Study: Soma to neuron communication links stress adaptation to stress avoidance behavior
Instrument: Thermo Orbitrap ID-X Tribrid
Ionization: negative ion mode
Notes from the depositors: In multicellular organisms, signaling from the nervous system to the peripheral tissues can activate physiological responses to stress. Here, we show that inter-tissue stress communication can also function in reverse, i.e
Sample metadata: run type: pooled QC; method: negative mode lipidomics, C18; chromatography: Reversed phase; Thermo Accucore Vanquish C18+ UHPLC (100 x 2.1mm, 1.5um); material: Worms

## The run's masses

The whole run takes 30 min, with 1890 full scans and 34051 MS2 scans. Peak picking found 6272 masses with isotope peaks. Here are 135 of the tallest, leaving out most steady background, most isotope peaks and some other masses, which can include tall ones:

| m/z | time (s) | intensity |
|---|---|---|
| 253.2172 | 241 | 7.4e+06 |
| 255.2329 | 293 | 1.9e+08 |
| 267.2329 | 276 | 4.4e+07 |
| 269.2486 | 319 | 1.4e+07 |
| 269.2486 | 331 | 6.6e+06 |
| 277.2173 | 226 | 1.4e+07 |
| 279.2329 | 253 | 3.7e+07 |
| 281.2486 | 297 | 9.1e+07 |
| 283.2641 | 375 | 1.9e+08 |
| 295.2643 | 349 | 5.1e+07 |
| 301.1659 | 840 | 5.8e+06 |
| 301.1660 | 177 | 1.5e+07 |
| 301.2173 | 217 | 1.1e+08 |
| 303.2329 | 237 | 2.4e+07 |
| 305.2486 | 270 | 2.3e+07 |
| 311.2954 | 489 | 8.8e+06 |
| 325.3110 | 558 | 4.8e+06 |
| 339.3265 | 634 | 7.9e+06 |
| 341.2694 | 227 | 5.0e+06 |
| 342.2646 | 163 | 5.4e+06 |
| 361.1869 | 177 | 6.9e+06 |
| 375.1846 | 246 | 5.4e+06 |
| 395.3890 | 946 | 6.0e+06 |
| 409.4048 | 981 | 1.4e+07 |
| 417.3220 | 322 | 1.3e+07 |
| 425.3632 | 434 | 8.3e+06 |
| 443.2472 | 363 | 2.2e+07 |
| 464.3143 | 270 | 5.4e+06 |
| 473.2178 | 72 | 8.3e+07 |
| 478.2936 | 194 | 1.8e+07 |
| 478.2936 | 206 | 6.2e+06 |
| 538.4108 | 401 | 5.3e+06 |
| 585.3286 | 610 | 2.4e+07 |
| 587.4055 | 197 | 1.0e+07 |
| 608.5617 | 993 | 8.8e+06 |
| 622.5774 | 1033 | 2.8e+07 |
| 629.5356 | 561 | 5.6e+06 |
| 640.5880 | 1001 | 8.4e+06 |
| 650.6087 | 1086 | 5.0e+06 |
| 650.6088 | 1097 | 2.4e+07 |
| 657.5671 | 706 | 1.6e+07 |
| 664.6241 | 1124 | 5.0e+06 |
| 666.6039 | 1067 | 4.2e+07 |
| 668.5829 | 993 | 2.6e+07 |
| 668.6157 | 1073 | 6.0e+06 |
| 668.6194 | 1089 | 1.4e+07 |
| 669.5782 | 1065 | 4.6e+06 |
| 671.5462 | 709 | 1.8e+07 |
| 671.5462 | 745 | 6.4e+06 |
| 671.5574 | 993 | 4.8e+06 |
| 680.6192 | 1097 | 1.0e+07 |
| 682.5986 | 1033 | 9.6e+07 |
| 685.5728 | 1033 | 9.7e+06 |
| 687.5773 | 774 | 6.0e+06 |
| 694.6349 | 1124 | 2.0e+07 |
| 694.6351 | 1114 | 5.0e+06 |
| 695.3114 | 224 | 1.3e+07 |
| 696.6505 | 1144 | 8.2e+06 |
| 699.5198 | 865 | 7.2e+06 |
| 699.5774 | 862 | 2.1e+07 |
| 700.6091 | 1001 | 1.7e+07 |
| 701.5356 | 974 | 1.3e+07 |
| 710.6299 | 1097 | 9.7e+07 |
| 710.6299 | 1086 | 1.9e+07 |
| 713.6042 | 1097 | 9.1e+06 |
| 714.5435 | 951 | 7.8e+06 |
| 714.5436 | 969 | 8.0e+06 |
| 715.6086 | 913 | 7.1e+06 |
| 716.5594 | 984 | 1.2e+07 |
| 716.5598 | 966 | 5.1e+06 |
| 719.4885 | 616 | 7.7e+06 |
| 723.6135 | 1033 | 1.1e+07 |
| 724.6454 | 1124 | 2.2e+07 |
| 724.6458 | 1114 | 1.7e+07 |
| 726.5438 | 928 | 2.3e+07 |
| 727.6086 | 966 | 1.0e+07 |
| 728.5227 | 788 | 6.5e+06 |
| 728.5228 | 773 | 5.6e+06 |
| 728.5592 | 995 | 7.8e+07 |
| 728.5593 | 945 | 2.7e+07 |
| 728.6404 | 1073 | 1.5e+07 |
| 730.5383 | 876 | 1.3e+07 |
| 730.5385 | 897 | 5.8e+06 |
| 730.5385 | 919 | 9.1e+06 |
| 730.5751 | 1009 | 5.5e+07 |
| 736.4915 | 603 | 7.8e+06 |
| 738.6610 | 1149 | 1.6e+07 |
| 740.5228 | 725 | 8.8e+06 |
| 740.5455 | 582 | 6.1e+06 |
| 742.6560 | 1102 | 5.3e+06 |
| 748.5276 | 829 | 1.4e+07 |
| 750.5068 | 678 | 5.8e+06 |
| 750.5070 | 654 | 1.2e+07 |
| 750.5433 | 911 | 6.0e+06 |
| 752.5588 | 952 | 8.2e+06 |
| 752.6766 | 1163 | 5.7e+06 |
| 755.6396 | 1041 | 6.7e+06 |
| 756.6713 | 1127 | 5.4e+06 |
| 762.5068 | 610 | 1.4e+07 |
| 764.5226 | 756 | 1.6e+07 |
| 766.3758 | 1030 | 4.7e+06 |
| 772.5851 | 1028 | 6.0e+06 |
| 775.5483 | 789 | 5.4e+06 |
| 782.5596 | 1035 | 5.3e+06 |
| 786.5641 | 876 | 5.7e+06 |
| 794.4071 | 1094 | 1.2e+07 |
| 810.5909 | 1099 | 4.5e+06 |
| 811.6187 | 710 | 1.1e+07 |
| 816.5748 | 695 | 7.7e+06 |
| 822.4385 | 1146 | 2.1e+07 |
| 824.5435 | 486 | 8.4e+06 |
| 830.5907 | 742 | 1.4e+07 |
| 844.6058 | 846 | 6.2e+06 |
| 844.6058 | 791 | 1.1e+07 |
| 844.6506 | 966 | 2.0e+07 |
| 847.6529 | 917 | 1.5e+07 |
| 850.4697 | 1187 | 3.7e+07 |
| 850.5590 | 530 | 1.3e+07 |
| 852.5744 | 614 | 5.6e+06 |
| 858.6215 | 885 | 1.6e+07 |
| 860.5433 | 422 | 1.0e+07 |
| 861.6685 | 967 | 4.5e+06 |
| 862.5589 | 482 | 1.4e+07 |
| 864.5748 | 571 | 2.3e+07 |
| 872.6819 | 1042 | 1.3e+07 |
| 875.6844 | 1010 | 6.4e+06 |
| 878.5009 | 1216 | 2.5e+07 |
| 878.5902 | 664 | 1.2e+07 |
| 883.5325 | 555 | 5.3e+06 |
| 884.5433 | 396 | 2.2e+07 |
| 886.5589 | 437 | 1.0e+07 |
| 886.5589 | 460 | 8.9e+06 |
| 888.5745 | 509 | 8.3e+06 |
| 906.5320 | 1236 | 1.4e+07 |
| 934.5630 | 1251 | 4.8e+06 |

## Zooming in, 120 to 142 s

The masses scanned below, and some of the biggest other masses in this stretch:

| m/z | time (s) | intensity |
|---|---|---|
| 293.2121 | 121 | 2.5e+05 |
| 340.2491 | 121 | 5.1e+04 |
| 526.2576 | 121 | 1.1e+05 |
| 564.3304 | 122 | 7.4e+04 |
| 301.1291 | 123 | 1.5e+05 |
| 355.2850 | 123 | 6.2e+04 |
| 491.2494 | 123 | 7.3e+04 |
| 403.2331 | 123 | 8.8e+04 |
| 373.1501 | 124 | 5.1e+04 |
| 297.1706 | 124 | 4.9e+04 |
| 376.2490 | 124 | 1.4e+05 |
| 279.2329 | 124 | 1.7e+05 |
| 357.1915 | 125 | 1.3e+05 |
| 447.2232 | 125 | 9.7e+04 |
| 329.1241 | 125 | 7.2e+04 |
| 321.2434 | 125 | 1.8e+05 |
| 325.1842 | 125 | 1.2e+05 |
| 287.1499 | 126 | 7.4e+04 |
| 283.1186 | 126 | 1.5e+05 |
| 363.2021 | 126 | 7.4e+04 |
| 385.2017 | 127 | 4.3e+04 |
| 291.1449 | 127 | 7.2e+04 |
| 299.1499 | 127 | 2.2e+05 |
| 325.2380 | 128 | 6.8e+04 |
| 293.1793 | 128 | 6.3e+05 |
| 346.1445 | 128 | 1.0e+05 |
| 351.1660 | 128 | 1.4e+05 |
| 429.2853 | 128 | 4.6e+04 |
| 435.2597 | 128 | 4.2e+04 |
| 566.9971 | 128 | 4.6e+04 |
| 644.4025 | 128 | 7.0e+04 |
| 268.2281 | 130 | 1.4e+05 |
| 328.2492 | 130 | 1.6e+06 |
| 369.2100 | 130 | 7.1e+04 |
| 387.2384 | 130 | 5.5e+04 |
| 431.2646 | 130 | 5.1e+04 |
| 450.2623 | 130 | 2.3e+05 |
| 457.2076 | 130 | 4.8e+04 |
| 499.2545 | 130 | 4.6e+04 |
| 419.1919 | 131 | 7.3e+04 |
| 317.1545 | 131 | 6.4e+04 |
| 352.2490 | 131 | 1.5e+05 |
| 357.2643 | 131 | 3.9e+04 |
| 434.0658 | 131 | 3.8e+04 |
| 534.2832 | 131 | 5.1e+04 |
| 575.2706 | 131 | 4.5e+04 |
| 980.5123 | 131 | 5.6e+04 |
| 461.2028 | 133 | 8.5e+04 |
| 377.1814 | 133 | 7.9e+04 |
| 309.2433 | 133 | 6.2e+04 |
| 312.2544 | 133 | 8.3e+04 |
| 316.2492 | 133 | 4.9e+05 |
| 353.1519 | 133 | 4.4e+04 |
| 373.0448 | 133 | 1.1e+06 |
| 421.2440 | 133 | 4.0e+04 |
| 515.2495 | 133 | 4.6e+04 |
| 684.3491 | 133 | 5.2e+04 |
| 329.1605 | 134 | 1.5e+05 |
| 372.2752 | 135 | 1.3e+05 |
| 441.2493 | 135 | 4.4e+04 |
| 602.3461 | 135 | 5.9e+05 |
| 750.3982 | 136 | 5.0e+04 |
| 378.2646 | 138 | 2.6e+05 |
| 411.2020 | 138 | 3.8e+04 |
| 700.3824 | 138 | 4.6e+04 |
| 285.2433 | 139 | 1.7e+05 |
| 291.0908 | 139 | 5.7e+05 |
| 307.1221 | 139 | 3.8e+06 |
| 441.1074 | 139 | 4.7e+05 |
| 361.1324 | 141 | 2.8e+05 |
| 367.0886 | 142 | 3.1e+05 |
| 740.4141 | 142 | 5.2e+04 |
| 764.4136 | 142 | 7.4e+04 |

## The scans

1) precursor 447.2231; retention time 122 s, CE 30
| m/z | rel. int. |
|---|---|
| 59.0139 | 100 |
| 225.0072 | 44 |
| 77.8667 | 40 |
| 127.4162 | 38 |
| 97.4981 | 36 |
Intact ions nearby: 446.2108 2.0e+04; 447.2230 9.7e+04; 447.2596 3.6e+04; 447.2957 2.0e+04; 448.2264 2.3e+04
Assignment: Best ion formula, uncertain: C21H35O10-. Much of the strong signal is not assigned to this ion.

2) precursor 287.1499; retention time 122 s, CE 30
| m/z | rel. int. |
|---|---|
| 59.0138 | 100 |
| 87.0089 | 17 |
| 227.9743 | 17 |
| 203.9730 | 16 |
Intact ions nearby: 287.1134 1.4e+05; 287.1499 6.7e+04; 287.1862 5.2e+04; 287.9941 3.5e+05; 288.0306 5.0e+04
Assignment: Best ion formula, uncertain: C14H23O6-. Estimated probability 0.57. The spectrum may be mixed.
Fragment ions:
- 87.0089: C3H3O3-
- 59.0138: C2H3O2-

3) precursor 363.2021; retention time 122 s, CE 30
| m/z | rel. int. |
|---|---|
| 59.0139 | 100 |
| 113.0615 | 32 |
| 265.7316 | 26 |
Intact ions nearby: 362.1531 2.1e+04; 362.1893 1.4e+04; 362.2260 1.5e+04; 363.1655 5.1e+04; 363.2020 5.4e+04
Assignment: Composition C17H31O8-; not identified further. Estimated probability 0.96. The spectrum may be mixed.
Fragment ions:
- 113.0615: C6H9O2-
- 59.0139: C2H3O2-

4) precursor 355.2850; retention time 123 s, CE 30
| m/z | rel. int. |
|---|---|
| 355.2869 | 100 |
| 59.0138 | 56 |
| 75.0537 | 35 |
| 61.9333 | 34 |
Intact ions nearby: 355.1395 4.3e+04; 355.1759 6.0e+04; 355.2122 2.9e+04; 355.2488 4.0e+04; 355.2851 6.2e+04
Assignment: Composition C21H39O4-; not identified further. The spectrum may be mixed.

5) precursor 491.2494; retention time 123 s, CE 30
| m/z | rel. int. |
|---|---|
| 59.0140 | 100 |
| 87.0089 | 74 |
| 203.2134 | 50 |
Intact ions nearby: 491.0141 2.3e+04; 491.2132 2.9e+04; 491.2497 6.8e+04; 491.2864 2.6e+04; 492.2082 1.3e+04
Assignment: Best ion formula, uncertain: C23H39O11-. Another ion of the same compound would help confirm this. Estimated probability 0.84. The spectrum may be mixed.
Fragment ions:
- 87.0089: C3H3O3-
- 59.0140: C2H3O2-

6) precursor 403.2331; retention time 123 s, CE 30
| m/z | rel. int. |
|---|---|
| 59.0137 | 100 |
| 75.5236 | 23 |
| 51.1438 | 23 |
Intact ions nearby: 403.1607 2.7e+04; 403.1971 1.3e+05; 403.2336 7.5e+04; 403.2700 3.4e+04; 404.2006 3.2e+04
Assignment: Composition C20H35O8-; not identified further. This scan alone may not settle the call. Estimated probability 0.96. The spectrum may be mixed.
Fragment ions:
- 59.0137: C2H3O2-

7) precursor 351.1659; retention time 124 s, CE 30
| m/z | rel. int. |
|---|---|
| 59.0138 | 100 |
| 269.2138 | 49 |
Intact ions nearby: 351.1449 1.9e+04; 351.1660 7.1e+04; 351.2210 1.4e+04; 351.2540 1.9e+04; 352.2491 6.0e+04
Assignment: Best ion formula, uncertain: C15H27O9-. This scan alone may not settle the call. Estimated probability 0.85. The spectrum may be mixed.
Fragment ions:
- 59.0138: C2H3O2-

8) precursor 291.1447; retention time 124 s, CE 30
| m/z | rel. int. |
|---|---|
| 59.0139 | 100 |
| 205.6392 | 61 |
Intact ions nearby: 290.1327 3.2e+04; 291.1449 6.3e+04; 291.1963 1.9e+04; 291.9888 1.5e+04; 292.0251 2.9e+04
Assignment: Composition C13H23O7-; not identified further. Another ion of the same compound would help confirm this. Estimated probability 0.97.
Fragment ions:
- 59.0139: C2H3O2-

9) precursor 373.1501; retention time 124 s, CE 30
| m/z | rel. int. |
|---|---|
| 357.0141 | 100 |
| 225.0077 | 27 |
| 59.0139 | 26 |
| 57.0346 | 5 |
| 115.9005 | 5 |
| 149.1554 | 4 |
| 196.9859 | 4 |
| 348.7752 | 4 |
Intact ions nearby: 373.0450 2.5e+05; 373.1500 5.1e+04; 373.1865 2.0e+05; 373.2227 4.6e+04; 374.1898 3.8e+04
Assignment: Best ion formula, uncertain: C17H25O9-. This scan alone may not settle the call. Much of the strong signal is not assigned to this ion. The spectrum may be mixed.

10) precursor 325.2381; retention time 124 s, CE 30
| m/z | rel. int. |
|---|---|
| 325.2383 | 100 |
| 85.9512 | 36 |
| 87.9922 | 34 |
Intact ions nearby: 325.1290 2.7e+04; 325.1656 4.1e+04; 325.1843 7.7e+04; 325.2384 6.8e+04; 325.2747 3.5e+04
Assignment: Best ion formula, uncertain: C19H33O4-. This scan alone may not settle the call. The spectrum may be mixed.

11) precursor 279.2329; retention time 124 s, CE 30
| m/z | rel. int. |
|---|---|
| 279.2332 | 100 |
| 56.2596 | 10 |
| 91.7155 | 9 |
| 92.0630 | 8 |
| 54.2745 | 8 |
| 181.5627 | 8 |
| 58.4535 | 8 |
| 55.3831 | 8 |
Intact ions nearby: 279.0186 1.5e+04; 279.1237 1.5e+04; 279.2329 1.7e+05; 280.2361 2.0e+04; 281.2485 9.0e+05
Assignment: Best ion formula, uncertain: C18H31O2-. Another ion of the same compound would help confirm this.

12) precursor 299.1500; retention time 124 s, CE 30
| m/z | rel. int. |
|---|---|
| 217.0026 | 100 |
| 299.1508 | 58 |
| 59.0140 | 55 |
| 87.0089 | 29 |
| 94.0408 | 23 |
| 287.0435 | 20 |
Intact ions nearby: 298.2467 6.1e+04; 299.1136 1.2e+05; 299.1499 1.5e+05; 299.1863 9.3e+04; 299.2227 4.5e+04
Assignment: Formula: undetermined. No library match. The spectrum may be mixed.

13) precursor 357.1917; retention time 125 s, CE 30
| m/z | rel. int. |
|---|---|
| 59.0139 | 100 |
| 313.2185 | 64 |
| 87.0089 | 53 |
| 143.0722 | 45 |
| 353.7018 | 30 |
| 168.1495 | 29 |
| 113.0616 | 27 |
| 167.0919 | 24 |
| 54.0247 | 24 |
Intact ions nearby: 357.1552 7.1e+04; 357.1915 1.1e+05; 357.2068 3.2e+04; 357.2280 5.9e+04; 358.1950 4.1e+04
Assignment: Composition C18H29O7-; not identified further. This scan alone may not settle the call. Estimated probability 0.96. The spectrum may be mixed.
Fragment ions:
- 167.0919: C6H15O5-
- 143.0722: C7H11O3-
- 113.0616: C6H9O2-
- 87.0089: C3H3O3-
- 59.0139: C2H3O2-

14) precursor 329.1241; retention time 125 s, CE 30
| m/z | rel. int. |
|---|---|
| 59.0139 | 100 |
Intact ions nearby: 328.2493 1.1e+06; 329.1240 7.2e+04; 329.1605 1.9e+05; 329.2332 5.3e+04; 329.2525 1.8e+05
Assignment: Composition C15H21O8-; not identified further. This scan alone may not settle the call. Estimated probability 0.94. The spectrum may be mixed.
Fragment ions:
- 59.0139: C2H3O2-

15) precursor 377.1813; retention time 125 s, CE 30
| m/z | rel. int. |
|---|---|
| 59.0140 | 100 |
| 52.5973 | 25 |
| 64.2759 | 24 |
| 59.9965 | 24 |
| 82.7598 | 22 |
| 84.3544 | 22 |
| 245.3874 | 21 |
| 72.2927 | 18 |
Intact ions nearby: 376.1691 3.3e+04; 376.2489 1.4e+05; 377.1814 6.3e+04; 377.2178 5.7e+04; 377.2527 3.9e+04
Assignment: Best ion formula, uncertain: C17H29O9-. This scan alone may not settle the call. Much of the strong signal is not assigned to this ion. The spectrum may be mixed.

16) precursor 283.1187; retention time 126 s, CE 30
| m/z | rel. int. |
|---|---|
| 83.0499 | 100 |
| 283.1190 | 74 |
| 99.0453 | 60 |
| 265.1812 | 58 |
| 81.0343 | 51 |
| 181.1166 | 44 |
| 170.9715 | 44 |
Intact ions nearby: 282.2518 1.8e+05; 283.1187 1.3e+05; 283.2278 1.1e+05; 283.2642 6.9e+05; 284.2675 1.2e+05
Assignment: Composition C14H19O6-; not identified further. This scan alone may not settle the call. Estimated probability 0.93. The spectrum may be mixed.
Fragment ions:
- 283.1190: C14H19O6- precursor
- 99.0453: C5H7O2-
- 83.0499: C5H7O-
- 81.0343: C5H5O-

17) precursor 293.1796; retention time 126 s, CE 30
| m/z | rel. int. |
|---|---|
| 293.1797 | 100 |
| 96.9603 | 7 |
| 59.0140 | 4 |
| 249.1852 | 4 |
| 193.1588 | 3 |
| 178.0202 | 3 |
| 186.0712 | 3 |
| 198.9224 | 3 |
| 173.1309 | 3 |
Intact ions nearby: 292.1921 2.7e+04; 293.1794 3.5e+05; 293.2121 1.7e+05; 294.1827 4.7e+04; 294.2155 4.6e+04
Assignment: Tentatively sodium-tetradecyl-sulfate, CCCCC(CC)CCC(CC(C)C)OS(=O)(=O)O or a related isomer (C14H30O4S, [M-H]-).

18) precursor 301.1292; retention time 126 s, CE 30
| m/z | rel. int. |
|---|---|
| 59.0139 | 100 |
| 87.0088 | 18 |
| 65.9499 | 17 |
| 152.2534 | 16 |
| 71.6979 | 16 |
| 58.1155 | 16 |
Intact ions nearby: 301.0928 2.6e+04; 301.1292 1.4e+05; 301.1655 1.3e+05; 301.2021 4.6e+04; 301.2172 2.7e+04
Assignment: Best ion formula, uncertain: C14H21O7-. Estimated probability 0.64. The spectrum may be mixed.
Fragment ions:
- 87.0088: C3H3O3-
- 59.0139: C2H3O2-

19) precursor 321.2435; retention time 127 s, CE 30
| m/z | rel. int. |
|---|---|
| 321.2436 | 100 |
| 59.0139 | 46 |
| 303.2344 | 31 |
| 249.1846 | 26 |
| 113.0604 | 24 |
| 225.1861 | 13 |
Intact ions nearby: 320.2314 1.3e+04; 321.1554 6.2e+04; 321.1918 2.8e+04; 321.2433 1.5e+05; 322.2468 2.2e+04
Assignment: Ion C20H33O3-, likely [M-H]- of C20H34O3; structure open. Estimated probability 0.70.
Fragment ions:
- 321.2436: C20H33O3- precursor
- 225.1861: C14H25O2-
- 113.0604: C6H9O2-
- 59.0139: C2H3O2-

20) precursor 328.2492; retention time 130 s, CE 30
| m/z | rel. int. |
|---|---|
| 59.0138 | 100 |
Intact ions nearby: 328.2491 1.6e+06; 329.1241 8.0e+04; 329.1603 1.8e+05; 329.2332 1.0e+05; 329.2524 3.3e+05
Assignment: Composition C18H34NO4-; not identified further. Estimated probability 0.99.
Fragment ions:
- 59.0138: C2H3O2-

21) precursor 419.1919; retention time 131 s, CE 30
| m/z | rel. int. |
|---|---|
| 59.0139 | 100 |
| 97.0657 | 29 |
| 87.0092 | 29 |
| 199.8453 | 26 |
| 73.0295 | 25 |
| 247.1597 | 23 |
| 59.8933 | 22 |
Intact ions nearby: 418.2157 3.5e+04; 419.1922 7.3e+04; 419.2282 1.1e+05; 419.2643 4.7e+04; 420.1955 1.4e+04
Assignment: Composition C19H31O10-; not identified further. This scan alone may not settle the call. Estimated probability 0.95. The spectrum may be mixed.
Fragment ions:
- 97.0657: C6H9O-
- 87.0092: C3H3O3-
- 73.0295: C3H5O2-
- 59.0139: C2H3O2-

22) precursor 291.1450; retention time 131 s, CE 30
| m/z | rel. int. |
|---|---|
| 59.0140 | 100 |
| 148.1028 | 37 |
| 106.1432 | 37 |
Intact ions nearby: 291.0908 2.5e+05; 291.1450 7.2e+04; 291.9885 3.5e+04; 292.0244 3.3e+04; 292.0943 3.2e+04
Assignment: Composition C13H23O7-; not identified further. Another ion of the same compound would help confirm this. Estimated probability 0.94.
Fragment ions:
- 59.0140: C2H3O2-

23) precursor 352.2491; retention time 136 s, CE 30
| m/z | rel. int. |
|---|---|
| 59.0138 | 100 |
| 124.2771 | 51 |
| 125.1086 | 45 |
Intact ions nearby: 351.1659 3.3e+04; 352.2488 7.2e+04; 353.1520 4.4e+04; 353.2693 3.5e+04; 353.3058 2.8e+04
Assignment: Composition C20H34NO4-; not identified further. This scan alone may not settle the call. Estimated probability 0.92.
Fragment ions:
- 59.0138: C2H3O2-

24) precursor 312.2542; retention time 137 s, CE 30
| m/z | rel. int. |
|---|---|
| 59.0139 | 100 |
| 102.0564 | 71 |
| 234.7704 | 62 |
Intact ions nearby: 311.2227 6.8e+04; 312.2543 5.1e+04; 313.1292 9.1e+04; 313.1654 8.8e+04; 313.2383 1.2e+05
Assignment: Composition C18H34NO3-; not identified further. Estimated probability 0.95.
Possible structures for C18H35NO3 [M-H]- (probability):
- GABA-C14:0, CCCCCCCCCCCCCC(=O)NCCCC(=O)O (0.18)
- other (0.82)
Fragment ions:
- 102.0564: C4H8NO2-
- 59.0139: C2H3O2-

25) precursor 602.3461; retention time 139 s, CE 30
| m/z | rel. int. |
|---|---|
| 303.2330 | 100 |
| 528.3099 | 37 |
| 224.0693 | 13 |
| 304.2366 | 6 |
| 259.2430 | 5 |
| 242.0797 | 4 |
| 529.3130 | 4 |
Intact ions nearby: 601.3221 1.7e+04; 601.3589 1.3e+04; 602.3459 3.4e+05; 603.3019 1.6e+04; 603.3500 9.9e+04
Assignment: Likely the lipid LPC 20:4 (C28H50NO7P, [M+CH3COO]-). Estimated probability 0.81.
Fragment ions:
- 528.3099: C27H47NO7P-
- 303.2330: C20H31O2-
- 259.2430: C19H31-
- 242.0797: C7H17NO6P-
- 224.0693: C7H15NO5P-

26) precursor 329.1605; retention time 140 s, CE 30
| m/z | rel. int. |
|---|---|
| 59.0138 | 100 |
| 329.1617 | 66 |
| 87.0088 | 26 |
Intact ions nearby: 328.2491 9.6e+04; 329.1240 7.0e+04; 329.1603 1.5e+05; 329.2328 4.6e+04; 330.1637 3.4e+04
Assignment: Best ion formula, uncertain: C16H25O7-. Estimated probability 0.68. The spectrum may be mixed.
Fragment ions:
- 329.1617: C16H25O7- precursor
- 87.0088: C3H3O3-
- 59.0138: C2H3O2-

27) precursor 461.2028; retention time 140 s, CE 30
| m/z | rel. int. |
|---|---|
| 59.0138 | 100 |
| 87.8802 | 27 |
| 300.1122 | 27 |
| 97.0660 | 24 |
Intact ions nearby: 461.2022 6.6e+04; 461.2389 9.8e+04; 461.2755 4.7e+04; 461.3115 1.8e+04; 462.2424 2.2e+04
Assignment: Composition C21H33O11-; not identified further. This scan alone may not settle the call. Estimated probability 0.97. The spectrum may be mixed.
Fragment ions:
- 97.0660: C6H9O-
- 59.0138: C2H3O2-

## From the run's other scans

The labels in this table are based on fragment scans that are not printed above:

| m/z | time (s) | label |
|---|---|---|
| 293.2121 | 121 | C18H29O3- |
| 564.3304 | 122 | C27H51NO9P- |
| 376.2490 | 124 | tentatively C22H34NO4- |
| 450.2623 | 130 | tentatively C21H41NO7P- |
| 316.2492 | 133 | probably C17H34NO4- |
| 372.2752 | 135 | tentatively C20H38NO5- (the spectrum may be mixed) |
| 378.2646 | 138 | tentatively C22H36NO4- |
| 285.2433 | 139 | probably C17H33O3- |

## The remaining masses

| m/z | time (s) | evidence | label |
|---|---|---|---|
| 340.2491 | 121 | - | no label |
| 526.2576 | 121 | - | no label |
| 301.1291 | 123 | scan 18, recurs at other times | tentatively C14H21O7- (the spectrum may be mixed) (perhaps background, or a peak's tail) |
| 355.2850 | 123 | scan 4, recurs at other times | probably C21H39O4- (the spectrum may be mixed) (perhaps background, or a peak's tail) |
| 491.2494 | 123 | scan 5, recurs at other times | tentatively C23H39O11- (the spectrum may be mixed) (perhaps background, or a peak's tail) |
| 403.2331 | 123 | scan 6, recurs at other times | probably C20H35O8- (the spectrum may be mixed) (perhaps background, or a peak's tail) |
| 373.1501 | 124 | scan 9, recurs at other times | tentatively C17H25O9- (the spectrum may be mixed) (perhaps background, or a peak's tail) |
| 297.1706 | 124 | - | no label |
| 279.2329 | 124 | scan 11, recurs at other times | tentatively C18H31O2- (perhaps background, or a peak's tail) |
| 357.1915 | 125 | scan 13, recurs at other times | probably C18H29O7- (the spectrum may be mixed) (perhaps background, or a peak's tail) |
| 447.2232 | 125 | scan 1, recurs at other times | tentatively C21H35O10- (the spectrum may be mixed) (perhaps background, or a peak's tail) |
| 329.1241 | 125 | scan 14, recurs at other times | probably C15H21O8- (the spectrum may be mixed) (perhaps background, or a peak's tail) |
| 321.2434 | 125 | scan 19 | probably C20H34O3 [M-H]- |
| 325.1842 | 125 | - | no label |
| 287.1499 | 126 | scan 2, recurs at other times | tentatively C14H23O6- (the spectrum may be mixed) (perhaps background, or a peak's tail) |
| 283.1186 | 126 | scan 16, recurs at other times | probably C14H19O6- (the spectrum may be mixed) (perhaps background, or a peak's tail) |
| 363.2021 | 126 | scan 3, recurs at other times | C17H31O8- (the spectrum may be mixed) (perhaps background, or a peak's tail) |
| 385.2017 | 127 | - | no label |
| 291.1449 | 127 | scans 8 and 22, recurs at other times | probably C13H23O7- (perhaps background, or a peak's tail) |
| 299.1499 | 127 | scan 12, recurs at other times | no label (perhaps background, or a peak's tail) |
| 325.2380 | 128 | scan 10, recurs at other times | tentatively C19H33O4- (the spectrum may be mixed) (perhaps background, or a peak's tail) |
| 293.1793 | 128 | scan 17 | tentatively sodium-tetradecyl-sulfate or an isomer, C14H30O4S [M-H]-, usually a lab contaminant |
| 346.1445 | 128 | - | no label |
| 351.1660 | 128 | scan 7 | tentatively C15H27O9- (the spectrum may be mixed) |
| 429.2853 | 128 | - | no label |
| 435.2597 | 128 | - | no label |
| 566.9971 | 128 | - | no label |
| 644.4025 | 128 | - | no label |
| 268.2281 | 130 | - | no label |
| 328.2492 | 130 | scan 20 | C18H34NO4- |
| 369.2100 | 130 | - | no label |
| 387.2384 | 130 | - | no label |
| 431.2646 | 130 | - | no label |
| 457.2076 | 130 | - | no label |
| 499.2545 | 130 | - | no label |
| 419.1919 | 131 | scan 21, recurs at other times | probably C19H31O10- (the spectrum may be mixed) (perhaps background, or a peak's tail) |
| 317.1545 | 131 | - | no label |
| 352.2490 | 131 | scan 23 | probably C20H34NO4- |
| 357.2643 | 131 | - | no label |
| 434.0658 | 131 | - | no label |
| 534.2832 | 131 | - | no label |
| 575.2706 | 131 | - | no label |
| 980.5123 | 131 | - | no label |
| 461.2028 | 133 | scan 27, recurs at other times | probably C21H33O11- (the spectrum may be mixed) (perhaps background, or a peak's tail) |
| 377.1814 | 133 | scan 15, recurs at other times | tentatively C17H29O9- (the spectrum may be mixed) (perhaps background, or a peak's tail) |
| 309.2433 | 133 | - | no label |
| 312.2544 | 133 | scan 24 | C18H34NO3- |
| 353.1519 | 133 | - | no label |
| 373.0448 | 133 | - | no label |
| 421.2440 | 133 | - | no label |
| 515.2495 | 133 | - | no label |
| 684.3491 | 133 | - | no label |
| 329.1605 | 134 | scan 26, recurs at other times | tentatively C16H25O7- (the spectrum may be mixed) (perhaps background, or a peak's tail) |
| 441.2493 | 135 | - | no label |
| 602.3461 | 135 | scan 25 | likely LPC 20:4, C28H50NO7P [M+CH3COO]- |
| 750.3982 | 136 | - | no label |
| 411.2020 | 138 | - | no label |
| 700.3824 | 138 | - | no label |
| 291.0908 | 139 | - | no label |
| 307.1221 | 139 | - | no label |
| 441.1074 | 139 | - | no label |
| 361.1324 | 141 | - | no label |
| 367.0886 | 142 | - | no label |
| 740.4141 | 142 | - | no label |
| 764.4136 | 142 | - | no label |